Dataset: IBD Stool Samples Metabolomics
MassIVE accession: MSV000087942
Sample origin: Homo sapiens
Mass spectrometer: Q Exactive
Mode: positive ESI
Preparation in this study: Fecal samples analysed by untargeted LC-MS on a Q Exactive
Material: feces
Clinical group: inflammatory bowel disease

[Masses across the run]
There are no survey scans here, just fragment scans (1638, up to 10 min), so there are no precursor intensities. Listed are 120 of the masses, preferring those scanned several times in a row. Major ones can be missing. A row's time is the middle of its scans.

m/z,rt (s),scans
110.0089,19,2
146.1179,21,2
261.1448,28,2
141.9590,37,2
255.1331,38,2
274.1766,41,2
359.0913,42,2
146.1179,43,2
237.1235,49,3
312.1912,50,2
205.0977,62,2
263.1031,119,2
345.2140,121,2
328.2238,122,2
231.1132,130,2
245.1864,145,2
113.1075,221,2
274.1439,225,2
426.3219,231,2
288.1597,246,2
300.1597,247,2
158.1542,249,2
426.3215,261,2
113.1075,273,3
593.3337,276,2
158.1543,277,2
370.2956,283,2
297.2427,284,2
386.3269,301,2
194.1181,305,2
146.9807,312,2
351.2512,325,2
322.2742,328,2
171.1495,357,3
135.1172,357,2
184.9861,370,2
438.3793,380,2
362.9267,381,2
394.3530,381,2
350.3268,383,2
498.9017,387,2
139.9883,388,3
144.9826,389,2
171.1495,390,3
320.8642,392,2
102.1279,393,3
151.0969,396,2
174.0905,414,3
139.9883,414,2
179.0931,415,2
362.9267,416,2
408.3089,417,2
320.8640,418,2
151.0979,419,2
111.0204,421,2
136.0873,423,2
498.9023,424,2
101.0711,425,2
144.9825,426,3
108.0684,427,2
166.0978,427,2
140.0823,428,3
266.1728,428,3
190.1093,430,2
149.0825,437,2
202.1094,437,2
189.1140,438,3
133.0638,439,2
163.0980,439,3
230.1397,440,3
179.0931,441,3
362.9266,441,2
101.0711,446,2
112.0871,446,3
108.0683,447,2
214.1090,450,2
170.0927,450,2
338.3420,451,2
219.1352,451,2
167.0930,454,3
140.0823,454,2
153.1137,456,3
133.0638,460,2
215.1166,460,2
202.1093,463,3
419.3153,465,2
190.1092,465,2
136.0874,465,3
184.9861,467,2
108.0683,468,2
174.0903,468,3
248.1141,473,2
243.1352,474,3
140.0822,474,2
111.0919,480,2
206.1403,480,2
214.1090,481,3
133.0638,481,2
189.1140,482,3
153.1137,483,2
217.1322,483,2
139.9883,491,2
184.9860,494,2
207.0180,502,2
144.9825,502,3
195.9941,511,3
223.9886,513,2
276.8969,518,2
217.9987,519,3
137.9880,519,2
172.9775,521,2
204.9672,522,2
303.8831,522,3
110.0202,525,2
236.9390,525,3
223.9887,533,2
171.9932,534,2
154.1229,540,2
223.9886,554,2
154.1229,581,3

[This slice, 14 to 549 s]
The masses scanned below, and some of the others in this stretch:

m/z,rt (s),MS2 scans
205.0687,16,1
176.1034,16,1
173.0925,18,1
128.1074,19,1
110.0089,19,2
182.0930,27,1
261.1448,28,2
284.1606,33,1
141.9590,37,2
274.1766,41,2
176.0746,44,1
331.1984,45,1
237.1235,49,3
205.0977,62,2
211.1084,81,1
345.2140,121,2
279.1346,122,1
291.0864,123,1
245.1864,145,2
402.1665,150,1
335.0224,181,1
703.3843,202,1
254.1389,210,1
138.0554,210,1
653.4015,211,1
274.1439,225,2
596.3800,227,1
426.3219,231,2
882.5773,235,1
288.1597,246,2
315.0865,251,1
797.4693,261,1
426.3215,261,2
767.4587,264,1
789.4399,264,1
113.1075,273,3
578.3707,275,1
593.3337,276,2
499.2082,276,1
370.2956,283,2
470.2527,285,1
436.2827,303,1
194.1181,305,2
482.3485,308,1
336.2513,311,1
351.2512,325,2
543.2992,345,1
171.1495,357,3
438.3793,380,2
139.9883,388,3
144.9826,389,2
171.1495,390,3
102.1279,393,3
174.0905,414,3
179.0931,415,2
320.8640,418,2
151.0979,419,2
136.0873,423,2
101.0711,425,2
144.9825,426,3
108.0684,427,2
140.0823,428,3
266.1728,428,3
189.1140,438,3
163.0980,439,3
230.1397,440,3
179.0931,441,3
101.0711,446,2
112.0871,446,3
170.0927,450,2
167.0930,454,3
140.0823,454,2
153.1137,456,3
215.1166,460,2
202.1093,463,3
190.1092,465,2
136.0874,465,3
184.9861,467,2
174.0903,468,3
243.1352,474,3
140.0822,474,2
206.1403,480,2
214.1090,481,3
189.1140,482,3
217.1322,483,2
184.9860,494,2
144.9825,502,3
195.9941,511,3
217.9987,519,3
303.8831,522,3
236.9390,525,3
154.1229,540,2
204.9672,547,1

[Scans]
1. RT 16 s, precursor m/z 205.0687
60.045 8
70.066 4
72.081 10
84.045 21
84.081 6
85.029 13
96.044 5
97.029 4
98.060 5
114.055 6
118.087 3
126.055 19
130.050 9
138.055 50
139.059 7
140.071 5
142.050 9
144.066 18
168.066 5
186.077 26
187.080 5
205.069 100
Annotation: By mass alone: 140.071 C7H10NO2+, 138.055 C7H8NO2+, 130.050 C5H8NO3+, 126.055 C6H8NO2+, 114.055 C5H8NO2+, 98.060 C5H8NO+, 96.044 C5H6NO+, 84.081 C5H10N+, 84.045 C4H6NO+, 70.066 C4H8N+, 60.045 C2H6NO+. Commonly read as 84.045 (glutamate or glutamine fragment), though other structures fit. No formula scored well. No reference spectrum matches.

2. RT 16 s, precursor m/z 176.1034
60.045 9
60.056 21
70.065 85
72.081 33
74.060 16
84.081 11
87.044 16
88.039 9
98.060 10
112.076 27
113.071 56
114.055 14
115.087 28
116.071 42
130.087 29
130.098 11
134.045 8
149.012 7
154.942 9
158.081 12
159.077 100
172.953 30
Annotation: Likely Citrulline, NC(=O)NCCCC(N)C(=O)O (C6H13N3O3, [M+H]+). Confidence 0.85.
Peak formulas, by exact mass:
60.045 C2H6NO+
70.065 C4H8N+
72.081 C4H10N+
74.060 C3H8NO+
84.081 C5H10N+
87.044 C4H7O2+
88.039 C3H6NO2+
98.060 C5H8NO+
113.071 C5H9N2O+
114.055 C5H8NO2+
115.087 C5H11N2O+
116.071 C5H10NO2+ (piece *CCCC(N)C(=O)O)
130.098 C5H12N3O+
159.077 C6H11N2O3+
Chance of each structure for C6H13N3O3 [M+H]+:
Citrulline, NC(=O)NCCCC(N)C(=O)O 0.85
other 0.15

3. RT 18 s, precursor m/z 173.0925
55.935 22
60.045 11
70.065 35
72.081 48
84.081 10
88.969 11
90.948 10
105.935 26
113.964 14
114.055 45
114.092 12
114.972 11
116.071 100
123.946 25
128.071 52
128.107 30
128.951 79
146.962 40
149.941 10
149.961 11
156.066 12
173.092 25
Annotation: Likely formula C7H12N2O3 ([M+H]+, ion C7H13N2O3+). Confidence 0.74.
Peak formulas, by exact mass:
60.045 C2H6NO+
70.065 C4H8N+
72.081 C4H10N+
84.081 C5H10N+
114.055 C5H8NO2+
114.092 C6H12NO+
116.071 C5H10NO2+
128.071 C6H10NO2+
156.066 C7H10NO3+
173.092 C7H13N2O3+ precursor
Chance of each structure for C7H12N2O3 [M+H]+:
Glycyl-L-proline, NCC(=O)N1CCCC1C(=O)O 0.10
other 0.90

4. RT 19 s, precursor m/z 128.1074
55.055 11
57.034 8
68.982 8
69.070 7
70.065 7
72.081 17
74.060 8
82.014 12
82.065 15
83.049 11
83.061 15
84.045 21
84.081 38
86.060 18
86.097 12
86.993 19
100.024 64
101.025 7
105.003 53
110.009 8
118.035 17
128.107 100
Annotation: The ion is C7H14NO+.

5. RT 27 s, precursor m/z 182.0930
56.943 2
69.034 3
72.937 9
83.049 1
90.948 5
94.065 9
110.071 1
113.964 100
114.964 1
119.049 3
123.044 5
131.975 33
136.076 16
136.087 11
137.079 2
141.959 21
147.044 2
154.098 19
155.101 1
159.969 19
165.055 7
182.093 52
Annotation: Ion formula probably C8H12N3O2+. The call may need more than this one scan. Some main peaks are unassigned, so the spectrum may be mixed.

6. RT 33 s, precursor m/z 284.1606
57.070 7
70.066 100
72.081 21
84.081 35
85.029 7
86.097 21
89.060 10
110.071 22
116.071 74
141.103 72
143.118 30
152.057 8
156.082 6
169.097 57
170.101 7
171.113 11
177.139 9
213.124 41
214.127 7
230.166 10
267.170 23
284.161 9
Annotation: [M+H]+ of C13H21N3O4; probably Ala-Pro-Pro, CC(N)C(=O)N1CCCC1C(=O)N1CCCC1C(=O)O or a near isomer. Confidence 0.72.
Peak formulas, by exact mass:
57.070 C4H9+
70.066 C4H8N+
72.081 C4H10N+
84.081 C5H10N+
85.029 C4H5O2+
86.097 C5H12N+
89.060 C4H9O2+
110.071 C5H8N3+
116.071 C5H10NO2+
141.103 C7H13N2O+
143.118 C7H15N2O+
156.082 C11H10N+
169.097 C8H13N2O2+
171.113 C8H15N2O2+
177.139 C11H17N2+
213.124 C10H17N2O3+
284.161 C13H22N3O4+ precursor

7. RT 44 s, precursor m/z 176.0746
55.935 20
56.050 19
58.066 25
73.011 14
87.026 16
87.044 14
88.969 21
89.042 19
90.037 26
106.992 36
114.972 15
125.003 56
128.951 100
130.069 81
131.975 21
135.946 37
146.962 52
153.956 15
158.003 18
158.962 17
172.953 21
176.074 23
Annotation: The ion is C7H14NO2S+. A better scan would help confirm this. Some main peaks are unassigned, so the spectrum may be mixed.

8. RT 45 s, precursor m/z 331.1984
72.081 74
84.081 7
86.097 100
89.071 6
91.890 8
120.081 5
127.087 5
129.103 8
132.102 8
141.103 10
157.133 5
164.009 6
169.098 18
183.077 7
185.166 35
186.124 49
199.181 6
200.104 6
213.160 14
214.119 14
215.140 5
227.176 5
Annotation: [M+H]+ of C14H26N4O5; a weak lead is Asn-Val-Val, CC(C)C(NC(=O)C(NC(=O)C(N)CC(N)=O)C(C)C)C(=O)O or something close to it. Confidence 0.52. Class: Polypeptides.
Peak formulas, by exact mass:
72.081 C4H10N+
84.081 C5H10N+
86.097 C5H12N+
89.071 C3H9N2O+
120.081 C8H10N+
127.087 C6H11N2O+
129.103 C6H13N2O+
132.102 C6H14NO2+
141.103 C7H13N2O+
157.133 C8H17N2O+
169.098 C8H13N2O2+
183.077 C8H11N2O3+
185.166 C10H21N2O+
186.124 C8H16N3O2+
199.181 C11H23N2O+
200.104 C8H14N3O3+
213.160 C11H21N2O2+
214.119 C9H16N3O3+
215.140 C10H19N2O3+
227.176 C12H23N2O2+
Chance of each structure for C14H26N4O5 [M+H]+:
Asn-Val-Val, CC(C)C(NC(=O)C(NC(=O)C(N)CC(N)=O)C(C)C)C(=O)O 0.37
other 0.63

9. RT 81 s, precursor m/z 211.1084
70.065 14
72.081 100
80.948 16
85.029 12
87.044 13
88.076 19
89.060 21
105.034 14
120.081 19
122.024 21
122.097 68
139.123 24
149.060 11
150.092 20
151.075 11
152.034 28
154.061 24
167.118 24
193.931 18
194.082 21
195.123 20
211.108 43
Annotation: Likely formula C10H14N2O3 ([M+H]+, ion C10H15N2O3+). A better scan would help confirm this. Confidence 0.78.
Peak formulas, by exact mass:
70.065 C4H8N+
72.081 C4H10N+
85.029 C4H5O2+
87.044 C4H7O2+
88.076 C4H10NO+
89.060 C4H9O2+
105.034 C7H5O+
120.081 C8H10N+
122.024 C6H4NO2+
122.097 C8H12N+
139.123 C8H15N2+
149.060 C9H9O2+
150.092 C9H12NO+
151.075 C9H11O2+
152.034 C7H6NO3+
167.118 C9H15N2O+
194.082 C10H12NO3+
211.108 C10H15N2O3+ precursor

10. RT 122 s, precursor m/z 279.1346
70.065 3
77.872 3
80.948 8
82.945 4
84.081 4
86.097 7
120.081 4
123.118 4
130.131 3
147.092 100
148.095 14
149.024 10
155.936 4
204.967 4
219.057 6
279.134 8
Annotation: Likely alpha-ribazole, Cc1cc2ncn(C3OC(CO)C(O)C3O)c2cc1C (C14H18N2O4, [M+H]+). Confidence 0.79.
Peak formulas, by exact mass:
86.097 C5H12N+
120.081 C8H10N+
147.092 C9H11N2+ (piece *n1cnc2cc(C)c(C)cc21)
149.024 C8H5O3+
279.134 C14H19N2O4+ precursor
Chance of each structure for C14H18N2O4 [M+H]+:
alpha-ribazole, Cc1cc2ncn(C3OC(CO)C(O)C3O)c2cc1C 0.79
other 0.21

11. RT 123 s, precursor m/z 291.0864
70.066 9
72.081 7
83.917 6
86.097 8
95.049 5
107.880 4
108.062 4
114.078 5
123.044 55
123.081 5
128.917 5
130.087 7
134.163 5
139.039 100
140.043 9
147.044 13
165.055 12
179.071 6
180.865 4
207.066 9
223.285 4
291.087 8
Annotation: Likely epicatechin, Oc1cc(O)c2c(c1)OC(c1ccc(O)c(O)c1)C(O)C2 (C15H14O6, [M+H]+). Confidence 0.80.
Peak formulas, by exact mass:
95.049 C6H7O+
123.044 C7H7O2+
123.081 C8H11O+
139.039 C7H7O3+
147.044 C9H7O2+
165.055 C9H9O3+
179.071 C10H11O3+
207.066 C11H11O4+
291.087 C15H15O6+ precursor
Chance of each structure for C15H14O6 [M+H]+:
epicatechin, Oc1cc(O)c2c(c1)OC(c1ccc(O)c(O)c1)C(O)C2 0.80
other 0.20

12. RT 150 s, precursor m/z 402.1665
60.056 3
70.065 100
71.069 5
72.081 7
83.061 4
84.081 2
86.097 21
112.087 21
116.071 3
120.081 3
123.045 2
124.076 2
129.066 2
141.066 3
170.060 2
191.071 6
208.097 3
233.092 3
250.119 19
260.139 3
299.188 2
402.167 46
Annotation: Ion formula probably C20H24N3O6+. Confidence 0.72.
Peak formulas, by exact mass:
70.065 C4H8N+
72.081 C4H10N+
86.097 C5H12N+
112.087 C5H10N3+
191.071 C11H11O3+
250.119 C12H16N3O3+
402.167 C20H24N3O6+ precursor

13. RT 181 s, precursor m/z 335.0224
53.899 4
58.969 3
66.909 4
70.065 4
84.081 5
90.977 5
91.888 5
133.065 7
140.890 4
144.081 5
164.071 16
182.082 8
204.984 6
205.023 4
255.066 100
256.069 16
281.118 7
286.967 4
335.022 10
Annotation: Likely formula C15H10O7S ([M+H]+, ion C15H11O7S+). A better scan would help confirm this. Confidence 0.92.
Peak formulas, by exact mass:
255.066 C15H11O4+
335.022 C15H11O7S+ precursor
Chance of each structure for C15H10O7S [M+H]+:
Daidzein 4'-sulfate, O=c1c(-c2ccc(OS(=O)(=O)O)cc2)coc2cc(O)ccc12 0.17
[3-(4-hydroxyphenyl)-4-oxochromen-7-yl] hydrogen sulfate, O=c1c(-c2ccc(O)cc2)coc2cc(OS(=O)(=O)O)ccc12 0.06
other 0.77

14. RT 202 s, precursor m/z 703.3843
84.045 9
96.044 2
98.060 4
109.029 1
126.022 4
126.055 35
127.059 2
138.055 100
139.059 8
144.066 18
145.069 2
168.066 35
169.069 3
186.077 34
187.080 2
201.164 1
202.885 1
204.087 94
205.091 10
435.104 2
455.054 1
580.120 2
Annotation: [M+H]+ of C34H58N2O11S; a weak lead is CC(=O)NC1C(OC2CCC3(C)C(C2)CC(O)C2C3CCC3(C)C(C(C)CCC(=O)NCCS(=O)(=O)O)CCC23)OC(CO)C(O)C1O or something close to it. Confidence 0.52. Class: Steroids and steroid derivatives.
Peak formulas, by exact mass:
84.045 C4H6NO+
126.055 C6H8NO2+
138.055 C7H8NO2+
144.066 C6H10NO3+
168.066 C8H10NO3+
186.077 C8H12NO4+
204.087 C8H14NO5+
Chance of each structure for C34H58N2O11S [M+H]+:
CC(=O)NC1C(OC2CCC3(C)C(C2)CC(O)C2C3CCC3(C)C(C(C)CCC(=O)NCCS(=O)(=O)O)CCC23)OC(CO)C(O)C1O 0.36
CC(=O)NC1C(OC2CCC3(C)C(CCC4C3CC(O)C3(C)C(C(C)CCC(=O)NCCS(=O)(=O)O)CCC43)C2)OC(CO)C(O)C1O 0.10
CC(=O)NC1C(OC2CC3CC(O)CCC3(C)C3CCC4(C)C(C(C)CCC(=O)NCCS(=O)(=O)O)CCC4C23)OC(CO)C(O)C1O (in silico) 0.05
other 0.49

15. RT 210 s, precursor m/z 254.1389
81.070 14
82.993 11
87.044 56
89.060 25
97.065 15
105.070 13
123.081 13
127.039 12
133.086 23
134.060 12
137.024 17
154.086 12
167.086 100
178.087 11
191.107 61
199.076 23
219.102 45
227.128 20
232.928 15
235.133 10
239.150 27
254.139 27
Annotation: The ion is C13H20NO4+. A better scan would help confirm this. Confidence 0.96.
Peak formulas, by exact mass:
81.070 C6H9+
87.044 C4H7O2+
89.060 C4H9O2+
97.065 C6H9O+
105.070 C8H9+
123.081 C8H11O+
127.039 C6H7O3+
133.086 C6H13O3+
137.024 C7H5O3+
154.086 C8H12NO2+
178.087 C10H12NO2+
191.107 C12H15O2+
219.102 C13H15O3+
227.128 C12H19O4+
254.139 C13H20NO4+ precursor

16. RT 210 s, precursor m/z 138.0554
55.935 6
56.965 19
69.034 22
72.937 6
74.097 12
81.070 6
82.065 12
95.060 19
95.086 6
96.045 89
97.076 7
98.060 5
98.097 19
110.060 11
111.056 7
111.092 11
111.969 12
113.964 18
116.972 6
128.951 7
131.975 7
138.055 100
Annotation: The ion is C7H8NO2+. A better scan would help confirm this. Confidence 0.95.
Peak formulas, by exact mass:
69.034 C4H5O+
82.065 C5H8N+
96.045 C5H6NO+
110.060 C6H8NO+
138.055 C7H8NO2+ precursor

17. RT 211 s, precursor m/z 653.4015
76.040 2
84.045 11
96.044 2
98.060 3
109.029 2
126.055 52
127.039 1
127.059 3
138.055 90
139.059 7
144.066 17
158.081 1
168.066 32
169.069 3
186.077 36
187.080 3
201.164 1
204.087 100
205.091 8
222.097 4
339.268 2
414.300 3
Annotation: [M+H]+ of C34H56N2O10; a weak lead is CC(=O)NC1C(OC2CCC3(C)C(C2)CC(O)C2C3CCC3(C)C(C(C)CCC(=O)NCC(=O)O)CCC23)OC(CO)C(O)C1O or something close to it. Confidence 0.51.
Peak formulas, by exact mass:
84.045 C4H6NO+
126.055 C6H8NO2+
138.055 C7H8NO2+
144.066 C6H10NO3+
168.066 C8H10NO3+
186.077 C8H12NO4+
204.087 C8H14NO5+
222.097 C8H16NO6+

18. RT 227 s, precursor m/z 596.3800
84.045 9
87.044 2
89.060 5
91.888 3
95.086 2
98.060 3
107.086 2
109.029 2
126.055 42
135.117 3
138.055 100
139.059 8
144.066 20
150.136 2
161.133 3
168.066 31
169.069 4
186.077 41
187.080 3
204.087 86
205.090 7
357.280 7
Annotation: [M+H]+ of C32H53NO9; a weak lead is CC(=O)NC1C(OC2CC3C4CCC(C(C)CCC(=O)O)C4(C)CCC3C3(C)CCC(O)CC23)OC(CO)C(O)C1O or something close to it. Confidence 0.52.
Peak formulas, by exact mass:
84.045 C4H6NO+
126.055 C6H8NO2+
138.055 C7H8NO2+
144.066 C6H10NO3+
168.066 C8H10NO3+
186.077 C8H12NO4+
204.087 C8H14NO5+
357.280 C24H37O2+
Chance of each structure for C32H53NO9 [M+H]+:
CC(=O)NC1C(OC2CC3C4CCC(C(C)CCC(=O)O)C4(C)CCC3C3(C)CCC(O)CC23)OC(CO)C(O)C1O 0.11
CC(=O)NC1C(OC2CCC3(C)C(C2)CC(O)C2C3CCC3(C)C(C(C)CCC(=O)O)CCC23)OC(CO)C(O)C1O 0.08
CC(=O)NC1C(OC2CC3CC(O)CCC3(C)C3CCC4(C)C(C(C)CCC(=O)O)CCC4C23)OC(CO)C(O)C1O 0.05
CC(=O)NC1C(OC2CCC3(C)C(CCC4C3CC(O)C3(C)C(C(C)CCC(=O)O)CCC43)C2)OC(CO)C(O)C1O 0.05
CC(=O)NC1C(OC2CCC3(C)C(C2)C(O)CC2C4CCC(C(C)CCC(=O)O)C4(C)CCC23)OC(CO)C(O)C1O 0.04
other 0.67

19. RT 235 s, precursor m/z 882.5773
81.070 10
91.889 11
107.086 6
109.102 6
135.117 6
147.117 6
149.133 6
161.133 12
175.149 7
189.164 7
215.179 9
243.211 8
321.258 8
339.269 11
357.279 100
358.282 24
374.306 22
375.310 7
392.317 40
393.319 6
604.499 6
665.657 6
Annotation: By mass alone: 161.133 C12H17+, 149.133 C11H17+, 147.117 C11H15+, 135.117 C10H15+, 109.102 C8H13+, 107.086 C8H11+, 81.070 C6H9+. No formula scored well. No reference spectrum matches.

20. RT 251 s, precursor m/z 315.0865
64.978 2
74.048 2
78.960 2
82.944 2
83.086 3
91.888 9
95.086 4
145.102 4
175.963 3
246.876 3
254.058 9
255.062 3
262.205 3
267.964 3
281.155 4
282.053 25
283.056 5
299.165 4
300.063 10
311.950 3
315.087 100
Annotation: The ion is C17H15O6+.

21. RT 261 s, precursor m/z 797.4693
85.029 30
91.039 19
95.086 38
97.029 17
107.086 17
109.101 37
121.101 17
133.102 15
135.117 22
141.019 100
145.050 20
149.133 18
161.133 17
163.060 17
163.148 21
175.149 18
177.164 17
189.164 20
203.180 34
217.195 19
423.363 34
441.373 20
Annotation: [M+H]+ of C42H68O14; a weak lead is Soyasaponin III, CC1(C)CC(O)C2(C)CCC3(C)C(=CCC4C5(C)CCC(OC6OC(C(=O)O)C(O)C(O)C6OC6OC(CO)C(O)C(O)C6O)C(C)(CO)C5CCC43C)C2C1 or something close to it. Confidence 0.52.
Peak formulas, by exact mass:
85.029 C4H5O2+
91.039 C3H7O3+
95.086 C7H11+
97.029 C5H5O2+
107.086 C8H11+
109.101 C8H13+
121.101 C9H13+
133.102 C10H13+
135.117 C10H15+
141.019 C6H5O4+
145.050 C6H9O4+
149.133 C11H17+
161.133 C12H17+
163.060 C6H11O5+
163.148 C12H19+
175.149 C13H19+
177.164 C13H21+
189.164 C14H21+
203.180 C15H23+
217.195 C16H25+
423.363 C30H47O+
441.373 C30H49O2+
Chance of each structure for C42H68O14 [M+H]+:
Soyasaponin III, CC1(C)CC(O)C2(C)CCC3(C)C(=CCC4C5(C)CCC(OC6OC(C(=O)O)C(O)C(O)C6OC6OC(CO)C(O)C(O)C6O)C(C)(CO)C5CCC43C)C2C1 0.29
other 0.71

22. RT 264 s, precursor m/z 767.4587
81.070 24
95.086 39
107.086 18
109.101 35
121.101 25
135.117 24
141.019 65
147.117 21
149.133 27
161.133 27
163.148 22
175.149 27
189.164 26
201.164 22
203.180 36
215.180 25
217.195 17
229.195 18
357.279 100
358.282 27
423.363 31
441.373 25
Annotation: [M+H]+ of C41H66O13; probably Soyasaponin IV, CC1(C)CC(O)C2(C)CCC3(C)C(=CCC4C5(C)CCC(OC6OC(C(=O)O)C(O)C(O)C6OC6OCC(O)C(O)C6O)C(C)(CO)C5CCC43C)C2C1 or a near isomer. Confidence 0.87.
Peak formulas, by exact mass:
81.070 C6H9+
95.086 C7H11+
107.086 C8H11+
109.101 C8H13+
121.101 C9H13+
135.117 C10H15+
141.019 C6H5O4+
147.117 C11H15+
149.133 C11H17+
161.133 C12H17+
163.148 C12H19+
175.149 C13H19+
189.164 C14H21+
201.164 C15H21+
203.180 C15H23+
215.180 C16H23+
217.195 C16H25+
229.195 C17H25+
357.279 C24H37O2+
423.363 C30H47O+
441.373 C30H49O2+
Chance of each structure for C41H66O13 [M+H]+:
Soyasaponin IV, CC1(C)CC(O)C2(C)CCC3(C)C(=CCC4C5(C)CCC(OC6OC(C(=O)O)C(O)C(O)C6OC6OCC(O)C(O)C6O)C(C)(CO)C5CCC43C)C2C1 0.17
other 0.83

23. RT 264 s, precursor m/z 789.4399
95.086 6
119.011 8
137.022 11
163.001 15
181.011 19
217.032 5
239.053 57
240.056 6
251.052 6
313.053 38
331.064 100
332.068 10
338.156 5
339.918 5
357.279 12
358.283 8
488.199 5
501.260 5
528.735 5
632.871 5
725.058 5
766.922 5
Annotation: Comes out with scan 22, and together they fit one molecule, C41H66O13, as [M+H]+ there and [M+Na]+ here. The ion is then C41H66NaO13+.
Peak formulas, by exact mass:
95.086 C7H11+
119.011 C5H4NaO2+
137.022 C5H6NaO3+
163.001 C6H4NaO4+
181.011 C6H6NaO5+
217.032 C6H10NaO7+
239.053 C9H12NaO6+
251.052 C10H12NaO6+
313.053 C11H14NaO9+
331.064 C11H16NaO10+
357.279 C24H37O2+

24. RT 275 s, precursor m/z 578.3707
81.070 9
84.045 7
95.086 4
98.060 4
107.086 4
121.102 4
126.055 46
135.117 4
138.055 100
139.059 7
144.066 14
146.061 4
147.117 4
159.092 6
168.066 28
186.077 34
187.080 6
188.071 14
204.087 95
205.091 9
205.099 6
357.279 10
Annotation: Ion formula probably C32H52NO8+. Confidence 0.66.
Peak formulas, by exact mass:
81.070 C6H9+
84.045 C4H6NO+
98.060 C5H8NO+
107.086 C8H11+
126.055 C6H8NO2+
135.117 C10H15+
138.055 C7H8NO2+
144.066 C6H10NO3+
146.061 C9H8NO+
147.117 C11H15+
168.066 C8H10NO3+
186.077 C8H12NO4+
188.071 C11H10NO2+
204.087 C8H14NO5+
357.279 C24H37O2+

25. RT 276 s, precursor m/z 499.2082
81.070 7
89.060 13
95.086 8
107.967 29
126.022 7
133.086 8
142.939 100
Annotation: By mass alone: 133.086 C6H13O3+, 95.086 C7H11+, 89.060 C4H9O2+, 81.070 C6H9+. No formula scored well. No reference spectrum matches.

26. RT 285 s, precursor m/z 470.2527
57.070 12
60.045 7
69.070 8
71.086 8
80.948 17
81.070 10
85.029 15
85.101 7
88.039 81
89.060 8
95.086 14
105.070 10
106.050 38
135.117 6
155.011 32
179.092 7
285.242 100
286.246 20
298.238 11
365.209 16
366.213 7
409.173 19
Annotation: A weak lead: LPS 14:0, C20H40NO9P, [M+H]+. Confidence 0.56.
Peak formulas, by exact mass:
57.070 C4H9+
60.045 C2H6NO+
69.070 C5H9+
71.086 C5H11+
81.070 C6H9+
85.029 C4H5O2+
85.101 C6H13+
88.039 C3H6NO2+
89.060 C4H9O2+
95.086 C7H11+
105.070 C8H9+
106.050 C3H8NO3+
135.117 C10H15+
155.011 C3H8O5P+
179.092 C7H15O5+
285.242 C17H33O3+
298.238 C17H32NO3+
365.209 C17H34O6P+

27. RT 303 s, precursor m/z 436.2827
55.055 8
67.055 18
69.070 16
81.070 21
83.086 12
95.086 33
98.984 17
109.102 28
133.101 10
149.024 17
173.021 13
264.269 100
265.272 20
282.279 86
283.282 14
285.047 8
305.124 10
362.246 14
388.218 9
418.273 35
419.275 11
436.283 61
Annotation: A weak lead: LPE O-16:2, C21H42NO6P, [M+H]+. Confidence 0.67.
Peak formulas, by exact mass:
55.055 C4H7+
67.055 C5H7+
69.070 C5H9+
81.070 C6H9+
83.086 C6H11+
95.086 C7H11+
98.984 H4O4P+
109.102 C8H13+
133.101 C10H13+
149.024 C8H5O3+
173.021 C3H10O6P+
264.269 C18H34N+
282.279 C18H36NO+
362.246 C18H37NO4P+
418.273 C21H41NO5P+
436.283 C21H43NO6P+ precursor

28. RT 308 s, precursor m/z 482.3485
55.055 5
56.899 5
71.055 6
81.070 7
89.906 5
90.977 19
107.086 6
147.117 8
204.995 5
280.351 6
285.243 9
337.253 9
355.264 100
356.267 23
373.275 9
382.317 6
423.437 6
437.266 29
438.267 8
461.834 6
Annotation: Likely formula C27H44O6 ([M+NH4]+, ion C27H48NO6+). Confidence 0.90. Class: Steroids and steroid derivatives. A better scan would help confirm this.
Peak formulas, by exact mass:
55.055 C4H7+
81.070 C6H9+
107.086 C8H11+
147.117 C11H15+
285.243 C17H33O3+
337.253 C24H33O+
355.264 C24H35O2+
373.275 C24H37O3+
Chance of each structure for C27H44O6 [M+NH4]+:
CCC(=O)OC1CCC2(C)C(C1)CC(O)C1C2CC(O)C2(C)C(C(C)CCC(=O)O)CCC12 (in silico) 0.14
CC(CCC(=O)O)C1CCC2C3C(O)CC4CC(OCC5CO5)CCC4(C)C3CC(O)C12C 0.04
other 0.82

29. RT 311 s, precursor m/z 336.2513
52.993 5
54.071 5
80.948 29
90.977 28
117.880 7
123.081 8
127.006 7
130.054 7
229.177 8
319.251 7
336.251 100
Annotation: The ion is C18H35NNaO3+. This ion alone may not settle the call.

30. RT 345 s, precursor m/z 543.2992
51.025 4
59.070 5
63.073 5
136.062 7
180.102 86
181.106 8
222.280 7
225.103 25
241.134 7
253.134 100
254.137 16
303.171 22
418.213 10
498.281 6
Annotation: By mass alone: 136.062 C5H6N5+. Ranked ion formulas (unconfirmed): C20H43N6O11+, score 0.13. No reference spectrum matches.

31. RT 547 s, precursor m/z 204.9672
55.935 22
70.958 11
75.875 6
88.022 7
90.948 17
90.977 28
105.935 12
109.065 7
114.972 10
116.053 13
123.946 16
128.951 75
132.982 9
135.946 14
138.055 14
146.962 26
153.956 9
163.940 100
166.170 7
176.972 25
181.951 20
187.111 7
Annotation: Likely inorganic or metal-containing ion. Confidence 0.80.

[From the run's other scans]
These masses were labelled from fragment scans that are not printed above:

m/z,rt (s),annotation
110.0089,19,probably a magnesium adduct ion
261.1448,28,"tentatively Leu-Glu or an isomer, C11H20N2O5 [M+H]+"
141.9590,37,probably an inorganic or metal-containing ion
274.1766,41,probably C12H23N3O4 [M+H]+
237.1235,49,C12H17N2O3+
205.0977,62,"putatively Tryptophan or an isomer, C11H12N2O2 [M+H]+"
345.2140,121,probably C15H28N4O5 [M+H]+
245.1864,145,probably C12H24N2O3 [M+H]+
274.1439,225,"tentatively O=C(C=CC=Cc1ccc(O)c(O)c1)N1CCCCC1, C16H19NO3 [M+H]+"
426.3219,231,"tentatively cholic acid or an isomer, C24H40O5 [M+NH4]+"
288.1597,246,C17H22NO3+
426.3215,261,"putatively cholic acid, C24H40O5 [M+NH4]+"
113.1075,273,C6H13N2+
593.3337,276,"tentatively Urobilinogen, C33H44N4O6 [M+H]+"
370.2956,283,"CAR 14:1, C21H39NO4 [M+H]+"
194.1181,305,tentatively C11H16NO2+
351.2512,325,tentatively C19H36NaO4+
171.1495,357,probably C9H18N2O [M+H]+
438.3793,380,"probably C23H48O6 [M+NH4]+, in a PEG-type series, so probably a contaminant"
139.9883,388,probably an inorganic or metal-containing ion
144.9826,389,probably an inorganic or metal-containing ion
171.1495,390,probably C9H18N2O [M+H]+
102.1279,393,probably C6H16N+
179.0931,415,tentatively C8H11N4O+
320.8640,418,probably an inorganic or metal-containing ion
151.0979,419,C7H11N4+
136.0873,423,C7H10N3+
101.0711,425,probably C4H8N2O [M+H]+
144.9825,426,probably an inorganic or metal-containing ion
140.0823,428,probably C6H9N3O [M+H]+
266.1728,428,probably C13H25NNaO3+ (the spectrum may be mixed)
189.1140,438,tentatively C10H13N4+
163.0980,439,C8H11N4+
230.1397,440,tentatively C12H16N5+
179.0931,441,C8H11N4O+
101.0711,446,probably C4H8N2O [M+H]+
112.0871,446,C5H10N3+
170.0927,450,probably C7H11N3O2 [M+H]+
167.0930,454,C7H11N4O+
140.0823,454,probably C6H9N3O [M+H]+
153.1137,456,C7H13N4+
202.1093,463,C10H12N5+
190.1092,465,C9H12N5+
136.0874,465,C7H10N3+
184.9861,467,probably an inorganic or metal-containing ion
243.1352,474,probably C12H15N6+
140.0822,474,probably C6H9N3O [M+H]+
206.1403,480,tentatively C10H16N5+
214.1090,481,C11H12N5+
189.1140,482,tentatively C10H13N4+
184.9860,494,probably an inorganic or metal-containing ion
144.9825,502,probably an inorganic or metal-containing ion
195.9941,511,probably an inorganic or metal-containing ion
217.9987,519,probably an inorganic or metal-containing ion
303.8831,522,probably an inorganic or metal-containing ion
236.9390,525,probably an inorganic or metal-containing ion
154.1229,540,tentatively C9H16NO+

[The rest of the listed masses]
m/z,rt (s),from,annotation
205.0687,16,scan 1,unknown
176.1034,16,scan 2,"likely Citrulline, C6H13N3O3 [M+H]+"
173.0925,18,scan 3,probably C7H12N2O3 [M+H]+
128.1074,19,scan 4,probably C7H14NO+
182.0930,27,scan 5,tentatively C8H12N3O2+ (the spectrum may be mixed)
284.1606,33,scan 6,"likely Ala-Pro-Pro or an isomer, C13H21N3O4 [M+H]+"
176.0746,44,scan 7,probably C7H14NO2S+ (the spectrum may be mixed)
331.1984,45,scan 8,"tentatively Asn-Val-Val or an isomer, C14H26N4O5 [M+H]+"
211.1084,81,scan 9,probably C10H14N2O3 [M+H]+
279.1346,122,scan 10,"likely alpha-ribazole, C14H18N2O4 [M+H]+"
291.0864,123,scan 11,"likely epicatechin, C15H14O6 [M+H]+"
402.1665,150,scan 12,tentatively C20H24N3O6+
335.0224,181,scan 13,probably C15H10O7S [M+H]+
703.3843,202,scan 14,"tentatively CC(=O)NC1C(OC2CCC3(C)C(C2)CC(O)C2C3CCC3(C)C(C(C)CCC(=O)NCCS(=O)(=O)O)CCC23)OC(CO)C(O)C1O or an isomer, C34H58N2O11S [M+H]+"
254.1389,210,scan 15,probably C13H20NO4+
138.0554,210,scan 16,probably C7H8NO2+
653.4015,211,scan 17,"tentatively CC(=O)NC1C(OC2CCC3(C)C(C2)CC(O)C2C3CCC3(C)C(C(C)CCC(=O)NCC(=O)O)CCC23)OC(CO)C(O)C1O or an isomer, C34H56N2O10 [M+H]+"
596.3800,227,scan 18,"tentatively CC(=O)NC1C(OC2CC3C4CCC(C(C)CCC(=O)O)C4(C)CCC3C3(C)CCC(O)CC23)OC(CO)C(O)C1O or an isomer, C32H53NO9 [M+H]+"
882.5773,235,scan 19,unknown
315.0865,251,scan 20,probably C17H15O6+
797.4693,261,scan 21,"tentatively Soyasaponin III or an isomer, C42H68O14 [M+H]+"
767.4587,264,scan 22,"likely Soyasaponin IV or an isomer, C41H66O13 [M+H]+"
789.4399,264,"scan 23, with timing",probably [M+Na]+ of the molecule that gives 767.4587 (likely Soyasaponin IV or an isomer)
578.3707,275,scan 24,tentatively C32H52NO8+
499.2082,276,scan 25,unknown
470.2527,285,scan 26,"tentatively LPS 14:0, C20H40NO9P [M+H]+"
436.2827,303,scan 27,"tentatively LPE O-16:2, C21H42NO6P [M+H]+"
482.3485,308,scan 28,probably C27H44O6 [M+NH4]+
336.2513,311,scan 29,probably C18H35NNaO3+
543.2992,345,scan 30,unknown
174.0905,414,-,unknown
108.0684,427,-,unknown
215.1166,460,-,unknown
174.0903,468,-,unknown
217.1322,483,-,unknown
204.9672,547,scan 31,probably an inorganic or metal-containing ion

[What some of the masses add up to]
- At 264 s, 2 masses probably come from one molecule, likely Soyasaponin IV or an isomer (C41H66O13): 767.4587 [M+H]+ and 789.4399 [M+Na]+.